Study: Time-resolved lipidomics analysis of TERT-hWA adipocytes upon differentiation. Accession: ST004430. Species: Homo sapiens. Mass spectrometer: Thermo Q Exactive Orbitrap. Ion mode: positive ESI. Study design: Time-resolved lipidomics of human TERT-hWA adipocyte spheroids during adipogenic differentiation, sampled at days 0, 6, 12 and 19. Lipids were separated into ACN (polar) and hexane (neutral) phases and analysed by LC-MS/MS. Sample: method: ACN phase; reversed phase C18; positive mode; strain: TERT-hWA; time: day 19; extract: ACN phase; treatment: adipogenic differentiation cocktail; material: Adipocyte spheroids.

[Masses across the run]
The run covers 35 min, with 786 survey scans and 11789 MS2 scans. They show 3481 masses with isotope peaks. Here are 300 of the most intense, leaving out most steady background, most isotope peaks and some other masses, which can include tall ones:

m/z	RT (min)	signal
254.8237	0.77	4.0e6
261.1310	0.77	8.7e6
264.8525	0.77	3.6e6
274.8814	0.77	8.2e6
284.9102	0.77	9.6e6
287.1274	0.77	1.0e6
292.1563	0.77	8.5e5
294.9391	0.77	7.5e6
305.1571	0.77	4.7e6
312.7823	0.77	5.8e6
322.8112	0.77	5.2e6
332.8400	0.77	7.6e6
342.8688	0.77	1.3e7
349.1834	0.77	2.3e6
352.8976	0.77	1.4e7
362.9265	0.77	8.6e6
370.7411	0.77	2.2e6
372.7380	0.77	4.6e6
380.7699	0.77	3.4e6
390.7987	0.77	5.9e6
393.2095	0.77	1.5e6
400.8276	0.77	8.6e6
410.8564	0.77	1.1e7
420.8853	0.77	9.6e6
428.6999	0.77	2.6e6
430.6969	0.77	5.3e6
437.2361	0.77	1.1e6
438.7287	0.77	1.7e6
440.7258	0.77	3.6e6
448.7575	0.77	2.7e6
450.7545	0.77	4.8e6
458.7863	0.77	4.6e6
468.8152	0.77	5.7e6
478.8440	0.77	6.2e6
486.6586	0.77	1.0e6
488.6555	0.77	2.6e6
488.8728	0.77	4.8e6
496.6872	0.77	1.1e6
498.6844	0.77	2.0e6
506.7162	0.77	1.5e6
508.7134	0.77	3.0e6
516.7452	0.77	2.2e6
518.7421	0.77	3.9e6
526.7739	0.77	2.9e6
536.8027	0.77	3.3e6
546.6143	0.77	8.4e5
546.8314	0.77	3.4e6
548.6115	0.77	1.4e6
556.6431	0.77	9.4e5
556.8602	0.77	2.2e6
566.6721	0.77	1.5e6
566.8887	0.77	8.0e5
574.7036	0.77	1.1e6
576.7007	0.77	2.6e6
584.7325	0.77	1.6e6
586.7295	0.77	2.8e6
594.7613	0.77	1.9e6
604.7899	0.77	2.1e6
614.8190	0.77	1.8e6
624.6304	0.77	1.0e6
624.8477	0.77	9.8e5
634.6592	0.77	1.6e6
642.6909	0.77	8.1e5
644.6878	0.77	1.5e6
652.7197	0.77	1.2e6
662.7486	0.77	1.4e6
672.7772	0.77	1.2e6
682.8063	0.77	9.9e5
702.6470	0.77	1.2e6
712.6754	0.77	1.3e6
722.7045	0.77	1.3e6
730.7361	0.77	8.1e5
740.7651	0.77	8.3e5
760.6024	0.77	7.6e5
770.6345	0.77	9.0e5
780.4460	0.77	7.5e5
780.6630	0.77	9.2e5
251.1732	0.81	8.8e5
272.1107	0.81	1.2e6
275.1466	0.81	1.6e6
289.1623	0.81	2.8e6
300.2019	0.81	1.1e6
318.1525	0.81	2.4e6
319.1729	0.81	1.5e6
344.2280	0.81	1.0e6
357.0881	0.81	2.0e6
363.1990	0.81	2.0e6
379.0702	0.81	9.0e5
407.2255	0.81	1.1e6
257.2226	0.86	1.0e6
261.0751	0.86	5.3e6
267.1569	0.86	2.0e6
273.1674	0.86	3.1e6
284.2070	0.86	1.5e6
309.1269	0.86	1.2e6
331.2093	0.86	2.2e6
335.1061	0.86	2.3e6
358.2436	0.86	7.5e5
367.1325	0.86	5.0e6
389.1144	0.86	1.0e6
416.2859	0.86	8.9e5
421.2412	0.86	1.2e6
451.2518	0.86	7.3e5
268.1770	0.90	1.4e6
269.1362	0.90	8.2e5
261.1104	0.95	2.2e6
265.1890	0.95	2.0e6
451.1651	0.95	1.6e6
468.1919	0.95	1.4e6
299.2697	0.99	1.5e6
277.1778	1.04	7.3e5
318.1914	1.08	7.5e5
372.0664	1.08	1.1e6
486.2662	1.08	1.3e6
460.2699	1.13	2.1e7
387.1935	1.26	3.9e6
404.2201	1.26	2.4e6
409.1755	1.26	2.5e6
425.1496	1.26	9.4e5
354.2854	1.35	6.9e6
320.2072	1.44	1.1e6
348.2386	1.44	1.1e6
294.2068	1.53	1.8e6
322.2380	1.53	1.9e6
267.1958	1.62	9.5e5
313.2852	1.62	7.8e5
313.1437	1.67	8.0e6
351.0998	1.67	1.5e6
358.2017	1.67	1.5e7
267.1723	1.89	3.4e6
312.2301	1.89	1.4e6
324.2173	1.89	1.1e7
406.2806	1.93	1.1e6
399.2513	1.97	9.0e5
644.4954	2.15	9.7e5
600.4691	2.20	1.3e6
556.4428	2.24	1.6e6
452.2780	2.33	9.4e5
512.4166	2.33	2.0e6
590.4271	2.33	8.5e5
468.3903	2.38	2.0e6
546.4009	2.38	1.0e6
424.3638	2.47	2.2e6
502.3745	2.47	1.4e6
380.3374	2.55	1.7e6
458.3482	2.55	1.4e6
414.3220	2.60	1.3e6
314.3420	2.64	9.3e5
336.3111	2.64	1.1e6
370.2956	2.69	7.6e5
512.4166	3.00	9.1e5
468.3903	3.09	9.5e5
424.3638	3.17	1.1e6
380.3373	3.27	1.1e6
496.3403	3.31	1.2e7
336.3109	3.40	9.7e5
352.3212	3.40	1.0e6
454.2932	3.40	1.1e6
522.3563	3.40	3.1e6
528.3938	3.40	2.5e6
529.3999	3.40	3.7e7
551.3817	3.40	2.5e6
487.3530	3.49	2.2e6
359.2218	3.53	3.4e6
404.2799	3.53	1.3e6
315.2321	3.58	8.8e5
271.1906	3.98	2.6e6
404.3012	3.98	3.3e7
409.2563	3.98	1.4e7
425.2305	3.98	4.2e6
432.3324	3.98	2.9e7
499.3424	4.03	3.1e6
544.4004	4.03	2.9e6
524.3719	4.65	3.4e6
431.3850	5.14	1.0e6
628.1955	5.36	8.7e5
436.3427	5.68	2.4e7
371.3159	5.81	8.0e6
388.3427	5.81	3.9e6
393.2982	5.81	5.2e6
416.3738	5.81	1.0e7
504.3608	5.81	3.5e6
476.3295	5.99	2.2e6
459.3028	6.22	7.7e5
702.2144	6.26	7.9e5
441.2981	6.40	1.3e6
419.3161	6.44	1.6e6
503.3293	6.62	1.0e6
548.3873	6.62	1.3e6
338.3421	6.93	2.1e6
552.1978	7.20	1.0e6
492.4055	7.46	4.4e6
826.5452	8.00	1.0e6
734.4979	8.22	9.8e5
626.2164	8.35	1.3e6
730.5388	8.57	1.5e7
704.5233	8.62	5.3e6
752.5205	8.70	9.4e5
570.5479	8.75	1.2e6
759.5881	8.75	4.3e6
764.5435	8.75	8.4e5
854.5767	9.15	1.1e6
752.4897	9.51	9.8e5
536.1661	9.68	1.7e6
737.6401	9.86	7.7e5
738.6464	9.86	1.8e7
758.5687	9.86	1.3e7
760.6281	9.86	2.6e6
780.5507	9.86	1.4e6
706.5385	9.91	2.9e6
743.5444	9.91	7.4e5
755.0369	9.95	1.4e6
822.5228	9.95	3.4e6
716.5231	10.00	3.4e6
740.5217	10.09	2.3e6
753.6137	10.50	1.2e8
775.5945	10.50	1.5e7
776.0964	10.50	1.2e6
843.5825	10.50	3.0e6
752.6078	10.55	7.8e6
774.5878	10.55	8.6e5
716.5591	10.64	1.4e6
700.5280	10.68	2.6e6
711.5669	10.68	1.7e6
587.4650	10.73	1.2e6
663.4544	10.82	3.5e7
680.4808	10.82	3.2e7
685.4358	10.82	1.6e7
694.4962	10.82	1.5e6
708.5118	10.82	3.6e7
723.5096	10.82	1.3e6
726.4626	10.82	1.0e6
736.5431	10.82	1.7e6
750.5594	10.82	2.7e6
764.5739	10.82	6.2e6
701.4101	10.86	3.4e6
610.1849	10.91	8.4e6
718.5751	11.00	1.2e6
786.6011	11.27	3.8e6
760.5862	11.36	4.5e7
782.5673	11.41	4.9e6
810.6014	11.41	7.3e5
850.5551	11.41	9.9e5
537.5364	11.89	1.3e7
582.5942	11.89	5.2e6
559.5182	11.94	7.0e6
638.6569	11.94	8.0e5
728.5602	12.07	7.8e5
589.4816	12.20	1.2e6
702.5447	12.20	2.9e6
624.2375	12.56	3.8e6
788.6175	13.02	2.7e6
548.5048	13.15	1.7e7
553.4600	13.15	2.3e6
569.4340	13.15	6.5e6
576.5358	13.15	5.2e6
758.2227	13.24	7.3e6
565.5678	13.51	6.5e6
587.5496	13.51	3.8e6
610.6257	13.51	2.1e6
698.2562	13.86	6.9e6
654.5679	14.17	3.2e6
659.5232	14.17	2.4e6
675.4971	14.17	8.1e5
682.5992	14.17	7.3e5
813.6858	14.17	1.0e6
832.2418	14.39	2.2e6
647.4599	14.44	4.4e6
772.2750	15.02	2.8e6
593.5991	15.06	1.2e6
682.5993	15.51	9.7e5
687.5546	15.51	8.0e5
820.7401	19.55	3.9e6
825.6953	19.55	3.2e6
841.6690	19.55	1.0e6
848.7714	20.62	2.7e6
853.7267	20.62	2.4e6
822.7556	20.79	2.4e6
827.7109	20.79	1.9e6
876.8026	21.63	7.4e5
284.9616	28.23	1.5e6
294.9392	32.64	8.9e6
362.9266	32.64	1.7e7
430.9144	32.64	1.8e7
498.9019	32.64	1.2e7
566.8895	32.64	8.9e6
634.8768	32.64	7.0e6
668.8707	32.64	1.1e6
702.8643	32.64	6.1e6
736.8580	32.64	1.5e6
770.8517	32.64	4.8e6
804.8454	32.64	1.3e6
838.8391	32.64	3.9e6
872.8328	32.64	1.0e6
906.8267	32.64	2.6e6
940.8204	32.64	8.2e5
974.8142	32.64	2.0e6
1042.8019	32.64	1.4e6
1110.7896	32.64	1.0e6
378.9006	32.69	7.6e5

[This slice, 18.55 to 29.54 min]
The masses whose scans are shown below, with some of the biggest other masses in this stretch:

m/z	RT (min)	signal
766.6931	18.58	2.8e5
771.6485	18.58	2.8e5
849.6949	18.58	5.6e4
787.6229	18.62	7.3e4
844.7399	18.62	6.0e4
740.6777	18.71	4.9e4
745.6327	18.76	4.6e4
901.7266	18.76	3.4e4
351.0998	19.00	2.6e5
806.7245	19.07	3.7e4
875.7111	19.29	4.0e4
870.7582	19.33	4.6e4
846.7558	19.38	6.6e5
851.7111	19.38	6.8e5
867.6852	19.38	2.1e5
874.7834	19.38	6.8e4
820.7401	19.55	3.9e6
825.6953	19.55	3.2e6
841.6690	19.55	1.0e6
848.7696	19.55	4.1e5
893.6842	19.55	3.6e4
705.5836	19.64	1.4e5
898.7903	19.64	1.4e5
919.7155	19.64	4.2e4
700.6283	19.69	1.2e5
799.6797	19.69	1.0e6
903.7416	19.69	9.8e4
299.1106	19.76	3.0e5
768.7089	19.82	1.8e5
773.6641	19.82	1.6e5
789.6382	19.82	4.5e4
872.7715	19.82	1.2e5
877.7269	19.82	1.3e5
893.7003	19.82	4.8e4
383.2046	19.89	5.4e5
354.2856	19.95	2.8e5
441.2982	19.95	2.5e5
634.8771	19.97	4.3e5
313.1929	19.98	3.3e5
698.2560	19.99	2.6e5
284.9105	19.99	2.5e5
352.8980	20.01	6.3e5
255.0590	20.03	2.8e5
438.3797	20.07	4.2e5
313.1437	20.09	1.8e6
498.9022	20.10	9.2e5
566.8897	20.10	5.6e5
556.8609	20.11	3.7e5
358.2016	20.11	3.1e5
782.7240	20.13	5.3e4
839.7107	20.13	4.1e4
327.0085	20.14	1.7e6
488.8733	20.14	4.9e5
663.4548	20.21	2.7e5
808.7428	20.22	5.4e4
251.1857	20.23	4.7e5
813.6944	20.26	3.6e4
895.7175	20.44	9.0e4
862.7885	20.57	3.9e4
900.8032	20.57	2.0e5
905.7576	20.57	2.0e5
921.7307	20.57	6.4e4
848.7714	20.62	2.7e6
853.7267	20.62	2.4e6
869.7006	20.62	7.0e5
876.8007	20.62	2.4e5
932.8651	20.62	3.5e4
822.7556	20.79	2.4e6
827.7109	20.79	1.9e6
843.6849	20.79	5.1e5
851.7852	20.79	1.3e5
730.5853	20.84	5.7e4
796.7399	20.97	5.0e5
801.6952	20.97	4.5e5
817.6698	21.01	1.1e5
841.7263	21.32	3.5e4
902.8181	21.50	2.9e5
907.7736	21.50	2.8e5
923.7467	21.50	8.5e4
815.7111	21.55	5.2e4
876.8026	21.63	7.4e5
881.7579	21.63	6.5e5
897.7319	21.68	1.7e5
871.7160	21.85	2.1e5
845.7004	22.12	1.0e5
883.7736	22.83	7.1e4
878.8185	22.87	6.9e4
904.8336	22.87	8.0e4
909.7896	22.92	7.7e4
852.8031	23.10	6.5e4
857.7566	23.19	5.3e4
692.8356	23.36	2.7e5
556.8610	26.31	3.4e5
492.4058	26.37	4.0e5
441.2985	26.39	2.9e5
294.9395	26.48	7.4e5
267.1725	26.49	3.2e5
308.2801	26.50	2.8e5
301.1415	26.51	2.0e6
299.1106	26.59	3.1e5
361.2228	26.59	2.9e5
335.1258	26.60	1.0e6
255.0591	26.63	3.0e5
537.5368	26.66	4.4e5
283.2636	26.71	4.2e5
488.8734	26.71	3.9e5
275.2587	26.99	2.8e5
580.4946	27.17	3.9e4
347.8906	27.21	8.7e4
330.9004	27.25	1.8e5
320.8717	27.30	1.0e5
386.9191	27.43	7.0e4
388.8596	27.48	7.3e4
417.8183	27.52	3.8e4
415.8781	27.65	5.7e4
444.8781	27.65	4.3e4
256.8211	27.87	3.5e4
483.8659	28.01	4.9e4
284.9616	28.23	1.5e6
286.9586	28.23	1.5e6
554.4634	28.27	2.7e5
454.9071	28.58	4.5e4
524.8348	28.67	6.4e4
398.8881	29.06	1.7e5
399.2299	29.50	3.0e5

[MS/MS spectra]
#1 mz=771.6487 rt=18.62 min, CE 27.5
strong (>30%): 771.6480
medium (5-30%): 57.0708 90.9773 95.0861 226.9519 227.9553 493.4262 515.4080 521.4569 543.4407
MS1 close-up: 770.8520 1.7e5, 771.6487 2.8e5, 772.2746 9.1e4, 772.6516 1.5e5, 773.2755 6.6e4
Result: Ion formula C47H88NaO6+; adduct and structure open. Confidence 0.98. Likely class: Glycerolipids.
Assigned peaks: 57.0708 C4H9+ | 95.0861 C7H11+ | 493.4262 C31H57O4+ | 515.4080 C31H56NaO4+ | 543.4407 C33H60NaO4+ | 771.6480 C47H88NaO6+ precursor

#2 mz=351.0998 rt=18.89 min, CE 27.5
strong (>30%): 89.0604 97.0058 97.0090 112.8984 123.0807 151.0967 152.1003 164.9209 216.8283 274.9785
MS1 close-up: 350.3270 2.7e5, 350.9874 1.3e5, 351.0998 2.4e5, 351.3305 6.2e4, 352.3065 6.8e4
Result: Ion formula C19H20KO4+; adduct and structure open. Another ion of the same compound would help confirm this. The spectrum may be mixed.

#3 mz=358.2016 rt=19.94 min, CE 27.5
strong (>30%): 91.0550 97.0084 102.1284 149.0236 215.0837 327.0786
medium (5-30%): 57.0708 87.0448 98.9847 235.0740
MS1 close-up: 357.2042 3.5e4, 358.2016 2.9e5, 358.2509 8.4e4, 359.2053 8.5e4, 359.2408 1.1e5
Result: Tentative composition C21H28NO4+. This scan alone may not settle the call. Some main peaks are unassigned, so the spectrum may be mixed.

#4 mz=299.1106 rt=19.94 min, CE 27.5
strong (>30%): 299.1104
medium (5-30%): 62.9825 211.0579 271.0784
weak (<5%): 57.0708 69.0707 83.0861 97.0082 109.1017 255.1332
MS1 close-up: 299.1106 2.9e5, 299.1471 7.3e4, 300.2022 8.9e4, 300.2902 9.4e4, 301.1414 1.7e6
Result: Ion formula C12H20NaO7+; adduct and structure open. Confidence 1.00. Likely class: Carboxylic acids and derivatives.
Assigned peaks: 57.0708 C4H9+ | 69.0707 C5H9+ | 83.0861 C6H11+ | 109.1017 C8H13+ | 211.0579 C8H12NaO5+ (C4H8O2 lost) | 299.1104 C12H20NaO7+ precursor

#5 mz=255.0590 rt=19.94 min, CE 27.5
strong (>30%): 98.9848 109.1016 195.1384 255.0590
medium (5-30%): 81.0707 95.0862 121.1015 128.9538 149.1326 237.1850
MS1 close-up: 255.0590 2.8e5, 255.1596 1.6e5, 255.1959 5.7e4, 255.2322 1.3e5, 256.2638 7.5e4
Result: No annotation. The spectrum may be mixed.

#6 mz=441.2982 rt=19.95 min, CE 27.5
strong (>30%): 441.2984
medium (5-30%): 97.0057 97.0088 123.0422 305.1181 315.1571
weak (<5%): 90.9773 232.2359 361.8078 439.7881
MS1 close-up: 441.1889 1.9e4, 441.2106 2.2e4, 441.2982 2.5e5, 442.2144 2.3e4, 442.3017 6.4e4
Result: Tentative composition C26H42NaO4+. This scan alone may not settle the call.

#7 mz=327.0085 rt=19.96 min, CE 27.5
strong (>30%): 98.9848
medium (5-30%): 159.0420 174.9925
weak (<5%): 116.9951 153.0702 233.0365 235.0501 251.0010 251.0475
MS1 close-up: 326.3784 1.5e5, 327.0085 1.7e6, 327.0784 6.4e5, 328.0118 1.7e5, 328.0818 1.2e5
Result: Tentative composition C9H19Cl3O4P+.

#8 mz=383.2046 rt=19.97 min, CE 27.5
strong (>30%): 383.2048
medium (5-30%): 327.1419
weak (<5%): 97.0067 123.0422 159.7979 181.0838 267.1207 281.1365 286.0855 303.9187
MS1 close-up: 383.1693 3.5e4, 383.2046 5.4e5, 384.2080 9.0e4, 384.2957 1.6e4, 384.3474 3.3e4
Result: Likely Tributyl citrate, CCCCOC(=O)CC(O)(CC(=O)OCCCC)C(=O)OCCCC (C18H32O7, [M+Na]+). Confidence 0.83. Likely class: Carboxylic acids and derivatives.
Assigned peaks: 123.0422 C5H8NaO2+ | 181.0838 C8H14NaO3+ | 267.1207 C12H20NaO5+ | 281.1365 C13H22NaO5+ | 327.1419 C14H24NaO7+ (C4H8 lost) | 383.2048 C18H32NaO7+ precursor
Structure candidates for C18H32O7 [M+Na]+, most likely first: 0.83 Tributyl citrate, CCCCOC(=O)CC(O)(CC(=O)OCCCC)C(=O)OCCCC | 0.05 tris(2-methylpropyl) 2-hydroxypropane-1,2,3-tricarboxylate, CC(C)COC(=O)CC(O)(CC(=O)OCC(C)C)C(=O)OCC(C)C | 0.12 none of these

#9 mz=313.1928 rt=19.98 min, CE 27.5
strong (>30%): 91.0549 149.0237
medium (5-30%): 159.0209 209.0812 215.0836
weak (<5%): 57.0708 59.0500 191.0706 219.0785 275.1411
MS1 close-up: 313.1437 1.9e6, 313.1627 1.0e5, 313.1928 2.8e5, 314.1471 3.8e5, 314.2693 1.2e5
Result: Small ions: 91.0549 C7H7+. Possible markers: 91.0549 (benzyl or tropylium). Formula candidates: C17H30O3P+, score 0.12. The spectrum may be mixed.

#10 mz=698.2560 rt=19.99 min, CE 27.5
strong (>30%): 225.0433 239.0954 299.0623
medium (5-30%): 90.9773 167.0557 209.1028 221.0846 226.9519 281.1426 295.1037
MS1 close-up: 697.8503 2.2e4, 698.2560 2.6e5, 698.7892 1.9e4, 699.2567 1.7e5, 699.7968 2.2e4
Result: Likely siloxane background ion. Confidence 0.95.

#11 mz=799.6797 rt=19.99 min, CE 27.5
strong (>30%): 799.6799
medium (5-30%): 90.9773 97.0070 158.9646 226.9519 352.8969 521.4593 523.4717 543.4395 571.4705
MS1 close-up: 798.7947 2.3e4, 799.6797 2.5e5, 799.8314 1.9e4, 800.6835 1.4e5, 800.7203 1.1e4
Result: Ion formula C49H92NaO6+; adduct and structure open. Another ion of the same compound would help confirm this.

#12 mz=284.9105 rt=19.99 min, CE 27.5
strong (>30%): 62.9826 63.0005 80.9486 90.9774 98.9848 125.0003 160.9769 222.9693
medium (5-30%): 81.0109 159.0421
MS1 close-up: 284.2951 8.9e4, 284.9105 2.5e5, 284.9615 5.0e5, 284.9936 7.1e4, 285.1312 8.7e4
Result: Likely inorganic or metal-containing ion. This scan alone may not settle the call. Confidence 0.78. The spectrum may be mixed.

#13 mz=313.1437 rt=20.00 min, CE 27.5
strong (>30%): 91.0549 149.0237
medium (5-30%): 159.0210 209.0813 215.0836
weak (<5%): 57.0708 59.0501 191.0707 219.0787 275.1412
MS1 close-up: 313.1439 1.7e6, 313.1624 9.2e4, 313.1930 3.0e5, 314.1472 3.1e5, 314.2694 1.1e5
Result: Likely Benzyl butyl phthalate, CCCCOC(=O)c1ccccc1C(=O)OCc1ccccc1 or a close isomer (C19H20O4, [M+H]+). Confidence 0.83. Likely class: Benzene and substituted derivatives.
Assigned peaks: 91.0549 C7H7+ | 149.0237 C8H5O3+ | 209.0813 C11H13O4+

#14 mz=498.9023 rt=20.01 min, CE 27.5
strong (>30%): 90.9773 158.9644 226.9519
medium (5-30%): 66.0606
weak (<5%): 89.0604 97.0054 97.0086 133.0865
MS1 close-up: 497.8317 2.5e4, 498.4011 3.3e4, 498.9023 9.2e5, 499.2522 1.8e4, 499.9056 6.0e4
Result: Likely salt cluster ion. Confidence 0.96.

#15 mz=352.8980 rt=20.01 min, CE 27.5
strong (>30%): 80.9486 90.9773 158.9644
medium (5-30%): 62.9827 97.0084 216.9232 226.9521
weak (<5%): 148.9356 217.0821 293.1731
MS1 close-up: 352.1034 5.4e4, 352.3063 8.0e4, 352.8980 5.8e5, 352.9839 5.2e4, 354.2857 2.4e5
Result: Likely inorganic or metal-containing ion. Confidence 0.80.

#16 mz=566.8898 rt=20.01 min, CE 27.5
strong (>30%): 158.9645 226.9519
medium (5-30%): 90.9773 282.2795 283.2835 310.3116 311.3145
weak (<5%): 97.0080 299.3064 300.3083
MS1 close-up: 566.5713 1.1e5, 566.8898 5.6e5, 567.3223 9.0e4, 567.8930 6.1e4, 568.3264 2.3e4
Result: Likely salt cluster ion. Confidence 0.82.

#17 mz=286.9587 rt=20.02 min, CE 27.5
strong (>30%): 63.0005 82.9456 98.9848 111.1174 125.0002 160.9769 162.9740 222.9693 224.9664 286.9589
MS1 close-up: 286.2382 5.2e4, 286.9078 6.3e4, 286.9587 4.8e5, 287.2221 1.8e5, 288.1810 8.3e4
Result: Tris(2-chloroethyl) phosphate, O=P(OCCCl)(OCCCl)OCCCl; C6H12Cl3O4P, [M+H]+. No standard was run. The selected precursor is its M+2 isotope peak. Confidence 0.92.

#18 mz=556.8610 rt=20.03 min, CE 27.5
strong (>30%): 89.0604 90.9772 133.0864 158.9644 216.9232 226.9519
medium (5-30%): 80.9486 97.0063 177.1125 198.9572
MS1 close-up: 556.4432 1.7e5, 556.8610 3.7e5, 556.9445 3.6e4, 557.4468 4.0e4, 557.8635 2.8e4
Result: Likely inorganic or metal-containing ion. Confidence 0.80.

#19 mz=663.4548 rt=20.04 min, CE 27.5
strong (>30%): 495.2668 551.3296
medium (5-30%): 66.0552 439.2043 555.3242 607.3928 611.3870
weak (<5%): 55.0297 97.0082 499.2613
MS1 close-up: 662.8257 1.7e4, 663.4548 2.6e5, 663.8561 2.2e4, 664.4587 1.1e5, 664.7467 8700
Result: Likely Tris(2,4-di-tert-butylphenyl)phosphate, CC(C)(C)c1ccc(OP(=O)(Oc2ccc(C(C)(C)C)cc2C(C)(C)C)Oc2ccc(C(C)(C)C)cc2C(C)(C)C)c(C(C)(C)C)c1 (C42H63O4P, [M+H]+). Confidence 0.77. Likely class: Organic phosphoric acids and derivatives.
Assigned peaks: 439.2043 C26H32O4P+ | 495.2668 C30H40O4P+ | 551.3296 C34H48O4P+ | 607.3928 C38H56O4P+ (C4H8 lost)
Structure candidates for C42H63O4P [M+H]+, most likely first: 0.77 Tris(2,4-di-tert-butylphenyl)phosphate, CC(C)(C)c1ccc(OP(=O)(Oc2ccc(C(C)(C)C)cc2C(C)(C)C)Oc2ccc(C(C)(C)C)cc2C(C)(C)C)c(C(C)(C)C)c1 | 0.04 tris(3,5-ditert-butylphenyl) phosphate, CC(C)(C)c1cc(OP(=O)(Oc2cc(C(C)(C)C)cc(C(C)(C)C)c2)Oc2cc(C(C)(C)C)cc(C(C)(C)C)c2)cc(C(C)(C)C)c1 | 0.19 none of these

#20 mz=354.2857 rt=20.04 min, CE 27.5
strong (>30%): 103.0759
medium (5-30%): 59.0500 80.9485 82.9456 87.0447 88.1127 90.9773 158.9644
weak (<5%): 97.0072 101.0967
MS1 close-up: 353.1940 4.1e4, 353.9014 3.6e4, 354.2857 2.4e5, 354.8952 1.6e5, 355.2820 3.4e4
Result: Tentatively CCCCOCCOCCOCOCCOCCOCCCC (C17H36O6, [M+NH4]+). Confidence 0.61.
Assigned peaks: 59.0500 C3H7O+ | 87.0447 C4H7O2+ | 101.0967 C6H13O+ | 103.0759 C5H11O2+
Structure candidates for C17H36O6 [M+NH4]+, most likely first: 0.61 CCCCOCCOCCOCOCCOCCOCCCC | 0.39 none of these

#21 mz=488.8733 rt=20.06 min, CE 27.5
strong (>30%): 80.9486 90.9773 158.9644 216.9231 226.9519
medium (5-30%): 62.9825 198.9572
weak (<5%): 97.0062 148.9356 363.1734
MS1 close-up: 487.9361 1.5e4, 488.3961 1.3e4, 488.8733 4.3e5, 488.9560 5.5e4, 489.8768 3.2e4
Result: Likely inorganic or metal-containing ion. Confidence 0.80.

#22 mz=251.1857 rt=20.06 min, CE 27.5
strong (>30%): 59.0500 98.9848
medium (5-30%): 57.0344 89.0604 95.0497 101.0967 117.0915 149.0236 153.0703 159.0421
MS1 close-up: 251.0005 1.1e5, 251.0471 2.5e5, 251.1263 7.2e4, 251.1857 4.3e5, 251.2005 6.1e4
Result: Likely formula C12H26O5 ([M+H]+, ion C12H27O5+). The spectrum may be mixed.

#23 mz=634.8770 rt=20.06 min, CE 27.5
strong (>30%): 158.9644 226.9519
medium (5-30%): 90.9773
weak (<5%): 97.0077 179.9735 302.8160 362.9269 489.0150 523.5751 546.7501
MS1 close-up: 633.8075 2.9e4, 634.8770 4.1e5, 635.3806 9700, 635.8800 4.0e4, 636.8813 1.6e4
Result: Likely salt cluster ion. Confidence 0.80.

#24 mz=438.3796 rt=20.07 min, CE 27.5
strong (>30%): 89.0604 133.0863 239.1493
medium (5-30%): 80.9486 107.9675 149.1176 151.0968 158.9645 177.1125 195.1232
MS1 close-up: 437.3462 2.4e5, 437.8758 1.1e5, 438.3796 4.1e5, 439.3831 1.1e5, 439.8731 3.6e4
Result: Likely formula C23H48O6 ([M+NH4]+, ion C23H52NO6+). Confidence 0.87. Likely class: Organooxygen compounds.
Assigned peaks: 149.1176 C7H17O3+ | 151.0968 C6H15O4+ | 195.1232 C8H19O5+ | 239.1493 C10H23O6+
Structure candidates for C23H48O6 [M+NH4]+, most likely first: 0.13 2-[2-[2-[2-(2-tridecoxyethoxy)ethoxy]ethoxy]ethoxy]ethanol, CCCCCCCCCCCCCOCCOCCOCCOCCOCCO | 0.08 CCCCCCCCCCCC(C)OCCOCCOCCOCCOCCO (in silico) | 0.03 CCCCCCCC(CCCCC)OCCOCCOCCOCCOCCO | 0.76 none of these

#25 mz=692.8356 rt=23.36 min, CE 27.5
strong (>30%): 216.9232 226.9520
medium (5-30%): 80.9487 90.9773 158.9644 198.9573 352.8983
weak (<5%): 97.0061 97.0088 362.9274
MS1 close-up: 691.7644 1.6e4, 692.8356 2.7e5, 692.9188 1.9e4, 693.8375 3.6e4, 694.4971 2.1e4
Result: Likely inorganic or metal-containing ion. Confidence 0.80.

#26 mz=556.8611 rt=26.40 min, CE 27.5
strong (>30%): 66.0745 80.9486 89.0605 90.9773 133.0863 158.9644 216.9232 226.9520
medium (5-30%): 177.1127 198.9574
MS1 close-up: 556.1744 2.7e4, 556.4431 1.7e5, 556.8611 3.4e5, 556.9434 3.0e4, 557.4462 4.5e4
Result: Likely inorganic or metal-containing ion. Confidence 0.80.

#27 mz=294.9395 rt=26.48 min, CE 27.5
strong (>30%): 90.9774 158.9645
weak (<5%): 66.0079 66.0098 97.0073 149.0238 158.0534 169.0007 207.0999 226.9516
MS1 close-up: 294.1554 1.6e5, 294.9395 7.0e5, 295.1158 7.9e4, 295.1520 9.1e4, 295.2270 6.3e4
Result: Likely salt cluster ion. Confidence 0.80.

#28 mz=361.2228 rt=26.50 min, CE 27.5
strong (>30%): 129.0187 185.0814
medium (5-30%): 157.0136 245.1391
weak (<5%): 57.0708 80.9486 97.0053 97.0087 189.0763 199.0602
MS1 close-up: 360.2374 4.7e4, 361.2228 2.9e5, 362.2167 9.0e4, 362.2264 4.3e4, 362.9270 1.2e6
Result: Likely Tributyl citrate, CCCCOC(=O)CC(O)(CC(=O)OCCCC)C(=O)OCCCC (C18H32O7, [M+H]+). Confidence 0.82. Likely class: Carboxylic acids and derivatives.
Assigned peaks: 129.0187 C5H5O4+ | 157.0136 C6H5O5+ | 185.0814 C9H13O4+ | 245.1391 C12H21O5+ from *C(O)(CC(=O)OCCCC)C(=O)OCCCC
Structure candidates for C18H32O7 [M+H]+, most likely first: 0.82 Tributyl citrate, CCCCOC(=O)CC(O)(CC(=O)OCCCC)C(=O)OCCCC | 0.05 tris(2-methylpropyl) 2-hydroxypropane-1,2,3-tricarboxylate, CC(C)COC(=O)CC(O)(CC(=O)OCC(C)C)C(=O)OCC(C)C | 0.13 none of these

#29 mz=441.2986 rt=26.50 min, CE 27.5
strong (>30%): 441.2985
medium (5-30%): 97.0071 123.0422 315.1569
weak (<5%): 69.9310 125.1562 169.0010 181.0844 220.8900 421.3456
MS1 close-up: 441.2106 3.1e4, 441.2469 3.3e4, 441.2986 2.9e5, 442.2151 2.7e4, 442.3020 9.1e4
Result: Ion formula C26H42NaO4+; adduct and structure open. This scan alone may not settle the call.

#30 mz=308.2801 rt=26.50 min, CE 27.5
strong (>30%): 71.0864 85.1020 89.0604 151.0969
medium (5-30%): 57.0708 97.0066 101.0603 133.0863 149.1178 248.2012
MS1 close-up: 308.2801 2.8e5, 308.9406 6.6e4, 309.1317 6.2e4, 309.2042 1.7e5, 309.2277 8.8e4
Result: Tentatively 2-[2-(2-decoxyethoxy)ethoxy]ethanol, CCCCCCCCCCOCCOCCOCCO or a related isomer (C16H34O4, [M+NH4]+). Confidence 0.51. Likely class: Organooxygen compounds.
Assigned peaks: 57.0708 C4H9+ | 71.0864 C5H11+ | 85.1020 C6H13+ | 101.0603 C5H9O2+ | 149.1178 C7H17O3+ | 151.0969 C6H15O4+
Structure candidates for C16H34O4 [M+NH4]+, most likely first: 0.39 2-[2-(2-decoxyethoxy)ethoxy]ethanol, CCCCCCCCCCOCCOCCOCCO | 0.18 2-[2-(2-decan-2-yloxyethoxy)ethoxy]ethanol, CCCCCCCCC(C)OCCOCCOCCO | 0.43 none of these

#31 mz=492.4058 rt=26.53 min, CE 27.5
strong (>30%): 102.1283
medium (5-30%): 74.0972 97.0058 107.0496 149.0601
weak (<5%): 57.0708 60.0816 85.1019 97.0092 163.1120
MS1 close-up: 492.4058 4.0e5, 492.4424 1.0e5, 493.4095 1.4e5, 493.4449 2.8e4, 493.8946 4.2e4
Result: Tentative composition C30H54NO4+. Confidence 0.88.
Assigned peaks: 107.0496 C7H7O+ | 149.0601 C9H9O2+

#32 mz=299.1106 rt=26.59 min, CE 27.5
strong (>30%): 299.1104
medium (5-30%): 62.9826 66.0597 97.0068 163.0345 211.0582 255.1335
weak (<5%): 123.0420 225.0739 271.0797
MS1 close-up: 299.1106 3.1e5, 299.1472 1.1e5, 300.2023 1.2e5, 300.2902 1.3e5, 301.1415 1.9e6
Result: Ion formula C12H20NaO7+; adduct and structure open. Confidence 0.99.
Assigned peaks: 123.0420 C5H8NaO2+ | 211.0582 C8H12NaO5+ (C4H8O2 lost) | 225.0739 C9H14NaO5+ (C3H6O2 lost) | 271.0797 C10H16NaO7+ (C2H4 lost) | 299.1104 C12H20NaO7+ precursor

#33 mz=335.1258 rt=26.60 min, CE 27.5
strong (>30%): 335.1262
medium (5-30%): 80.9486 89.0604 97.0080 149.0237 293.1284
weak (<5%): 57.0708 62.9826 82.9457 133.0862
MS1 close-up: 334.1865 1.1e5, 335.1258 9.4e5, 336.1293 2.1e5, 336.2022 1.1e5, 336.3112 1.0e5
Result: Ion formula C19H20NaO4+; adduct and structure open. Another ion of the same compound would help confirm this.

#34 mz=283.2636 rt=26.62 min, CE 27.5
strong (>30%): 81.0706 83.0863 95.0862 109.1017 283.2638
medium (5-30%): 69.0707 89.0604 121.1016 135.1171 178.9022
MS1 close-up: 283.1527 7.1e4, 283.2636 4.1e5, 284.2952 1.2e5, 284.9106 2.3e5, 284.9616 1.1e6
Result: Likely formula C18H34O2 ([M+H]+, ion C18H35O2+). Confidence 0.79.
Assigned peaks: 69.0707 C5H9+ | 81.0706 C6H9+ | 83.0863 C6H11+ | 95.0862 C7H11+ | 109.1017 C8H13+ | 121.1016 C9H13+ | 135.1171 C10H15+ | 283.2638 C18H35O2+ precursor

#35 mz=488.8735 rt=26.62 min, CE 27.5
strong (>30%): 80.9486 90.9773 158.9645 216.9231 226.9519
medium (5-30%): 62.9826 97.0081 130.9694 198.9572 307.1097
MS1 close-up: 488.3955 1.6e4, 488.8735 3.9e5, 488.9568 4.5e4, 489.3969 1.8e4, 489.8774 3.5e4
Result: Likely inorganic or metal-containing ion. Confidence 0.80.

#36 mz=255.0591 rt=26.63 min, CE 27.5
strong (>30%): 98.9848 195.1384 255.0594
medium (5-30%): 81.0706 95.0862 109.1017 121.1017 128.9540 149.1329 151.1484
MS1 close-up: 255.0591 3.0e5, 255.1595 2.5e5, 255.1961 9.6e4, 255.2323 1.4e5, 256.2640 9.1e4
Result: No annotation. The spectrum may be mixed.

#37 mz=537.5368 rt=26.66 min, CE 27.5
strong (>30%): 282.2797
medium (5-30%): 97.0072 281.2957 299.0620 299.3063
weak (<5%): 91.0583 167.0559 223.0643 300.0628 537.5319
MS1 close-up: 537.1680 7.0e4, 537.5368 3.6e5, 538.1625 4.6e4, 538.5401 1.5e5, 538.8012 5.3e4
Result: Likely N-[2-(hexadecanoylamino)ethyl]hexadecanamide, CCCCCCCCCCCCCCCC(=O)NCCNC(=O)CCCCCCCCCCCCCCC or a close isomer (C34H68N2O2, [M+H]+). Confidence 0.72. Likely class: Fatty Acyls.
Assigned peaks: 281.2957 C18H37N2+ | 282.2797 C18H36NO+ | 299.3063 C18H39N2O+ | 537.5319 C34H69N2O2+ precursor

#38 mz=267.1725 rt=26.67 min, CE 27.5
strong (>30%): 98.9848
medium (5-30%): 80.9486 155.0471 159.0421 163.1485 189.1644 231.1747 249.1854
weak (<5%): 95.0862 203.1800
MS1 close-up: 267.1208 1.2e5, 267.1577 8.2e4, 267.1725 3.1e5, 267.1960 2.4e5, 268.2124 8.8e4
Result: Likely formula C12H27O4P ([M+H]+, ion C12H28O4P+). This scan alone may not settle the call. Confidence 0.85. The spectrum may be mixed.
Assigned peaks: 95.0862 C7H11+ | 98.9848 H4O4P+ | 155.0471 C4H12O4P+ | 163.1485 C12H19+
Structure candidates for C12H27O4P [M+H]+, most likely first: 0.32 Tributyl phosphate, CCCCOP(=O)(OCCCC)OCCCC | 0.10 Triisobutyl phosphate, CC(C)COP(=O)(OCC(C)C)OCC(C)C | 0.58 none of these

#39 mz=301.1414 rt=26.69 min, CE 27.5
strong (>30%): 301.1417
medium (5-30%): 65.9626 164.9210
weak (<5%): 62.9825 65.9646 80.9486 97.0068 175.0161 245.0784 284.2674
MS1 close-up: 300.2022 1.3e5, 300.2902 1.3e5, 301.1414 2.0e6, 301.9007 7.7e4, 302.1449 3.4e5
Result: Tentative composition C16H22NaO4+.

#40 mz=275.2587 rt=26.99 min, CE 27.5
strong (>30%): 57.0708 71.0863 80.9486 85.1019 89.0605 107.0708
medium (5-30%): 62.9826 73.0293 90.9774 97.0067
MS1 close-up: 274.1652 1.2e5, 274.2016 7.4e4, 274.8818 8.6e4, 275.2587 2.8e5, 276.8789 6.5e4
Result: Ion formula C16H35O3+; adduct and structure open. Confidence 1.00. Likely class: Organooxygen compounds.
Assigned peaks: 57.0708 C4H9+ | 71.0863 C5H11+ | 73.0293 C3H5O2+ | 85.1019 C6H13+ | 107.0708 C4H11O3+

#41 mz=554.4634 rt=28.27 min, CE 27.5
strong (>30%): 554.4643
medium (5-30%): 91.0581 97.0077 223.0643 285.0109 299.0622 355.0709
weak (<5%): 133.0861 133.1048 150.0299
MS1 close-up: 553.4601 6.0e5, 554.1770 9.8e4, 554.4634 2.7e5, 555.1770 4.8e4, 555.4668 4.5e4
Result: Likely siloxane background ion. Confidence 0.95.

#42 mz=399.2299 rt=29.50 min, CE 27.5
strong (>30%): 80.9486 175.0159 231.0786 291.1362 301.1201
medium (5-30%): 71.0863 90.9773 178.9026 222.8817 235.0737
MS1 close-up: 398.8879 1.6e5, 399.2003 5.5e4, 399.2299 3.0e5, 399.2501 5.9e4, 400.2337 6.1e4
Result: No annotation. The spectrum may be mixed.

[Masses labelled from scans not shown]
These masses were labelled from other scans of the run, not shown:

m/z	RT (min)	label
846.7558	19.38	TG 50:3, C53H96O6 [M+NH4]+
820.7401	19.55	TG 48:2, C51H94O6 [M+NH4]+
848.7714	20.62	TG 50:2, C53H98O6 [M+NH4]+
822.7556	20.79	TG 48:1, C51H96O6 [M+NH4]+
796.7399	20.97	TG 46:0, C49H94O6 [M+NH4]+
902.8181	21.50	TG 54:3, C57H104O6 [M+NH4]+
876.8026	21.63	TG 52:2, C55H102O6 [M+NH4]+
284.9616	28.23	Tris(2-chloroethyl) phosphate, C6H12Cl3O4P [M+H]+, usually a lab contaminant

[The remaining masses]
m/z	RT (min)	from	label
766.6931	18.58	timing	probably [M+NH4]+ of the molecule that gives 771.6485 (C47H88O6)
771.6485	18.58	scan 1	C47H88NaO6+, which with 766.6931 and 787.6229 fits [M+Na]+ of C47H88O6
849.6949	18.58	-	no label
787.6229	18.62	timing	probably [M+K]+ of the molecule that gives 771.6485 (C47H88O6)
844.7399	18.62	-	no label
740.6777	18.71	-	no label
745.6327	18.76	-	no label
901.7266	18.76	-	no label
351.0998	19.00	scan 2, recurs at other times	probably C19H20KO4+ (the spectrum may be mixed) (perhaps background, or a peak's tail)
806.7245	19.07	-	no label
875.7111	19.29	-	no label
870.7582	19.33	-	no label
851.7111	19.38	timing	probably [M+Na]+ of the molecule that gives 846.7558 (TG 50:3)
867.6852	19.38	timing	probably [M+K]+ of the molecule that gives 846.7558 (TG 50:3)
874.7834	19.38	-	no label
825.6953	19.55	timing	probably [M+Na]+ of the molecule that gives 820.7401 (TG 48:2)
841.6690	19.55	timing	probably [M+K]+ of the molecule that gives 820.7401 (TG 48:2)
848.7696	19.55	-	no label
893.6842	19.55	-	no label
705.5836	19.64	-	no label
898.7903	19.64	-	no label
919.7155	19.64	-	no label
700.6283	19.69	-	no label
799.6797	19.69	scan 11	probably C49H92NaO6+
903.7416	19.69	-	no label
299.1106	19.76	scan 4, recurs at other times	C12H20NaO7+ (perhaps background, or a peak's tail)
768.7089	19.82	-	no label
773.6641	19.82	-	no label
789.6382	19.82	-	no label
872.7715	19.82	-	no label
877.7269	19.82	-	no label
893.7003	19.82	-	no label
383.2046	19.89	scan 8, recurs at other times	likely Tributyl citrate, C18H32O7 [M+Na]+, usually a lab contaminant (perhaps background, or a peak's tail)
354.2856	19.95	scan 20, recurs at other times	tentatively CCCCOCCOCCOCOCCOCCOCCCC, C17H36O6 [M+NH4]+, usually a lab contaminant (perhaps background, or a peak's tail)
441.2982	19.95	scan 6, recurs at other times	tentatively C26H42NaO4+ (perhaps background, or a peak's tail)
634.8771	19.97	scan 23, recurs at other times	probably a salt cluster ion (perhaps background, or a peak's tail)
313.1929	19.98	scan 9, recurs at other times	no label (perhaps background, or a peak's tail)
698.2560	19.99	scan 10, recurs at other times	probably a siloxane background ion (perhaps background, or a peak's tail)
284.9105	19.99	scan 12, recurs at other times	probably an inorganic or metal-containing ion (perhaps background, or a peak's tail)
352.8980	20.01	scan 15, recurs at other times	probably an inorganic or metal-containing ion (perhaps background, or a peak's tail)
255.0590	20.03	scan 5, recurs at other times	no label (perhaps background, or a peak's tail)
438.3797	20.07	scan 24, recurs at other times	probably C23H48O6 [M+NH4]+ (perhaps background, or a peak's tail)
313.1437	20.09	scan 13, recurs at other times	likely Benzyl butyl phthalate or an isomer, C19H20O4 [M+H]+, usually a lab contaminant (perhaps background, or a peak's tail)
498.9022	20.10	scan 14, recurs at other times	probably a salt cluster ion (perhaps background, or a peak's tail)
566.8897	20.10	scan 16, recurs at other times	probably a salt cluster ion (perhaps background, or a peak's tail)
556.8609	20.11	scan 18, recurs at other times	probably an inorganic or metal-containing ion (perhaps background, or a peak's tail)
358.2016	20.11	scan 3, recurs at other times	tentatively C21H28NO4+ (the spectrum may be mixed) (perhaps background, or a peak's tail)
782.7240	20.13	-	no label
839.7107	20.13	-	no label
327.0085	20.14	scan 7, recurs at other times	tentatively C9H19Cl3O4P+ (perhaps background, or a peak's tail)
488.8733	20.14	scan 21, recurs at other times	probably an inorganic or metal-containing ion (perhaps background, or a peak's tail)
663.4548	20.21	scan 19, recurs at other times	likely Tris(2,4-di-tert-butylphenyl)phosphate, C42H63O4P [M+H]+, usually a lab contaminant (perhaps background, or a peak's tail)
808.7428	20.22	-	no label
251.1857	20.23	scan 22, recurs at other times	probably C12H26O5 [M+H]+ (the spectrum may be mixed) (perhaps background, or a peak's tail)
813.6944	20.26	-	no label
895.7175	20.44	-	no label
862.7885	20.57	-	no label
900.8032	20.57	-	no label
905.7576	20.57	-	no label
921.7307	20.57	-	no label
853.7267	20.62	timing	probably [M+Na]+ of the molecule that gives 848.7714 (TG 50:2)
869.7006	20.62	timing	probably [M+K]+ of the molecule that gives 848.7714 (TG 50:2)
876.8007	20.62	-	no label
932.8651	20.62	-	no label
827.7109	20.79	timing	probably [M+Na]+ of the molecule that gives 822.7556 (TG 48:1)
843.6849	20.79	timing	probably [M+K]+ of the molecule that gives 822.7556 (TG 48:1)
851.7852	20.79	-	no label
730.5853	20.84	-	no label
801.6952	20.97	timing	probably [M+Na]+ of the molecule that gives 796.7399 (TG 46:0)
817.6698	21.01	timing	probably [M+K]+ of the molecule that gives 796.7399 (TG 46:0)
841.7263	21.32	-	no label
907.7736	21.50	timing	probably [M+Na]+ of the molecule that gives 902.8181 (TG 54:3)
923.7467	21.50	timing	probably [M+K]+ of the molecule that gives 902.8181 (TG 54:3)
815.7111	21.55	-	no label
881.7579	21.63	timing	probably [M+Na]+ of the molecule that gives 876.8026 (TG 52:2)
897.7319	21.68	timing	probably [M+K]+ of the molecule that gives 876.8026 (TG 52:2)
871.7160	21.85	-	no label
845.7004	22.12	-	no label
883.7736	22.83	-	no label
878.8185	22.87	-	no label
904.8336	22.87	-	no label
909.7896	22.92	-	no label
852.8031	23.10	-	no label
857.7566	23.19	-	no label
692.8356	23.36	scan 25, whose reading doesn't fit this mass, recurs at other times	no label (perhaps background, or a peak's tail)
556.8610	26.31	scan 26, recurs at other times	probably an inorganic or metal-containing ion (perhaps background, or a peak's tail)
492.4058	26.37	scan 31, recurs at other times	tentatively C30H54NO4+ (perhaps background, or a peak's tail)
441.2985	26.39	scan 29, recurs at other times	probably C26H42NaO4+ (perhaps background, or a peak's tail)
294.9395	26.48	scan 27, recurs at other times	probably a salt cluster ion (perhaps background, or a peak's tail)
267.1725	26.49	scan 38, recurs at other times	probably C12H27O4P [M+H]+ (the spectrum may be mixed) (perhaps background, or a peak's tail)
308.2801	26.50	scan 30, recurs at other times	tentatively 2-[2-(2-decoxyethoxy)ethoxy]ethanol or an isomer, C16H34O4 [M+NH4]+, usually a lab contaminant (perhaps background, or a peak's tail)
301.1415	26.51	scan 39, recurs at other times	tentatively C16H22NaO4+ (perhaps background, or a peak's tail)
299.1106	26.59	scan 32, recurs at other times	C12H20NaO7+ (perhaps background, or a peak's tail)
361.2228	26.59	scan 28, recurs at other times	likely Tributyl citrate, C18H32O7 [M+H]+, usually a lab contaminant (perhaps background, or a peak's tail)
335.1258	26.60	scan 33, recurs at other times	probably C19H20NaO4+ (perhaps background, or a peak's tail)
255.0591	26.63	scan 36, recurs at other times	no label (perhaps background, or a peak's tail)
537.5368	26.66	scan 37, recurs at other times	likely N-[2-(hexadecanoylamino)ethyl]hexadecanamide or an isomer, C34H68N2O2 [M+H]+, usually a lab contaminant (perhaps background, or a peak's tail)
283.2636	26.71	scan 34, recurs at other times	probably C18H34O2 [M+H]+ (perhaps background, or a peak's tail)
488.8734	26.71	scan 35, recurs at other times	probably an inorganic or metal-containing ion (perhaps background, or a peak's tail)
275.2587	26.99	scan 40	C16H35O3+
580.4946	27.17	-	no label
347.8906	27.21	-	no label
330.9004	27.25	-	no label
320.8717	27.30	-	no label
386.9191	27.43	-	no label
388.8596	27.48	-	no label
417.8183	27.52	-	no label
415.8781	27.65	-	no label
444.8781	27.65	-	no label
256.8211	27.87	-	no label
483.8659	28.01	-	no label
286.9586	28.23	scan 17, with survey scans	probably an isotope peak of 284.9616
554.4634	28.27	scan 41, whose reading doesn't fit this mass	no label
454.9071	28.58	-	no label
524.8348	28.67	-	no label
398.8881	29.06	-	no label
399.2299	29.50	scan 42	no label

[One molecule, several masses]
- At 18.58 min, 3 masses probably come from one molecule, C47H88O6: 771.6485 [M+Na]+, 766.6931 [M+NH4]+ and 787.6229 [M+K]+.
- At 19.38 min, 3 masses probably come from one molecule, TG 50:3 (C53H96O6): 846.7558 [M+NH4]+, 851.7111 [M+Na]+ and 867.6852 [M+K]+.
- At 19.55 min, 3 masses probably come from one molecule, TG 48:2 (C51H94O6): 820.7401 [M+NH4]+, 825.6953 [M+Na]+ and 841.6690 [M+K]+.
- At 20.62 min, 3 masses probably come from one molecule, TG 50:2 (C53H98O6): 848.7714 [M+NH4]+, 853.7267 [M+Na]+ and 869.7006 [M+K]+.
- At 20.79 min, 3 masses probably come from one molecule, TG 48:1 (C51H96O6): 822.7556 [M+NH4]+, 827.7109 [M+Na]+ and 843.6849 [M+K]+.
- At 20.97 min, 3 masses probably come from one molecule, TG 46:0 (C49H94O6): 796.7399 [M+NH4]+, 801.6952 [M+Na]+ and 817.6698 [M+K]+.
- At 21.50 min, 3 masses probably come from one molecule, TG 54:3 (C57H104O6): 902.8181 [M+NH4]+, 907.7736 [M+Na]+ and 923.7467 [M+K]+.
- At 21.63 min, 3 masses probably come from one molecule, TG 52:2 (C55H102O6): 876.8026 [M+NH4]+, 881.7579 [M+Na]+ and 897.7319 [M+K]+.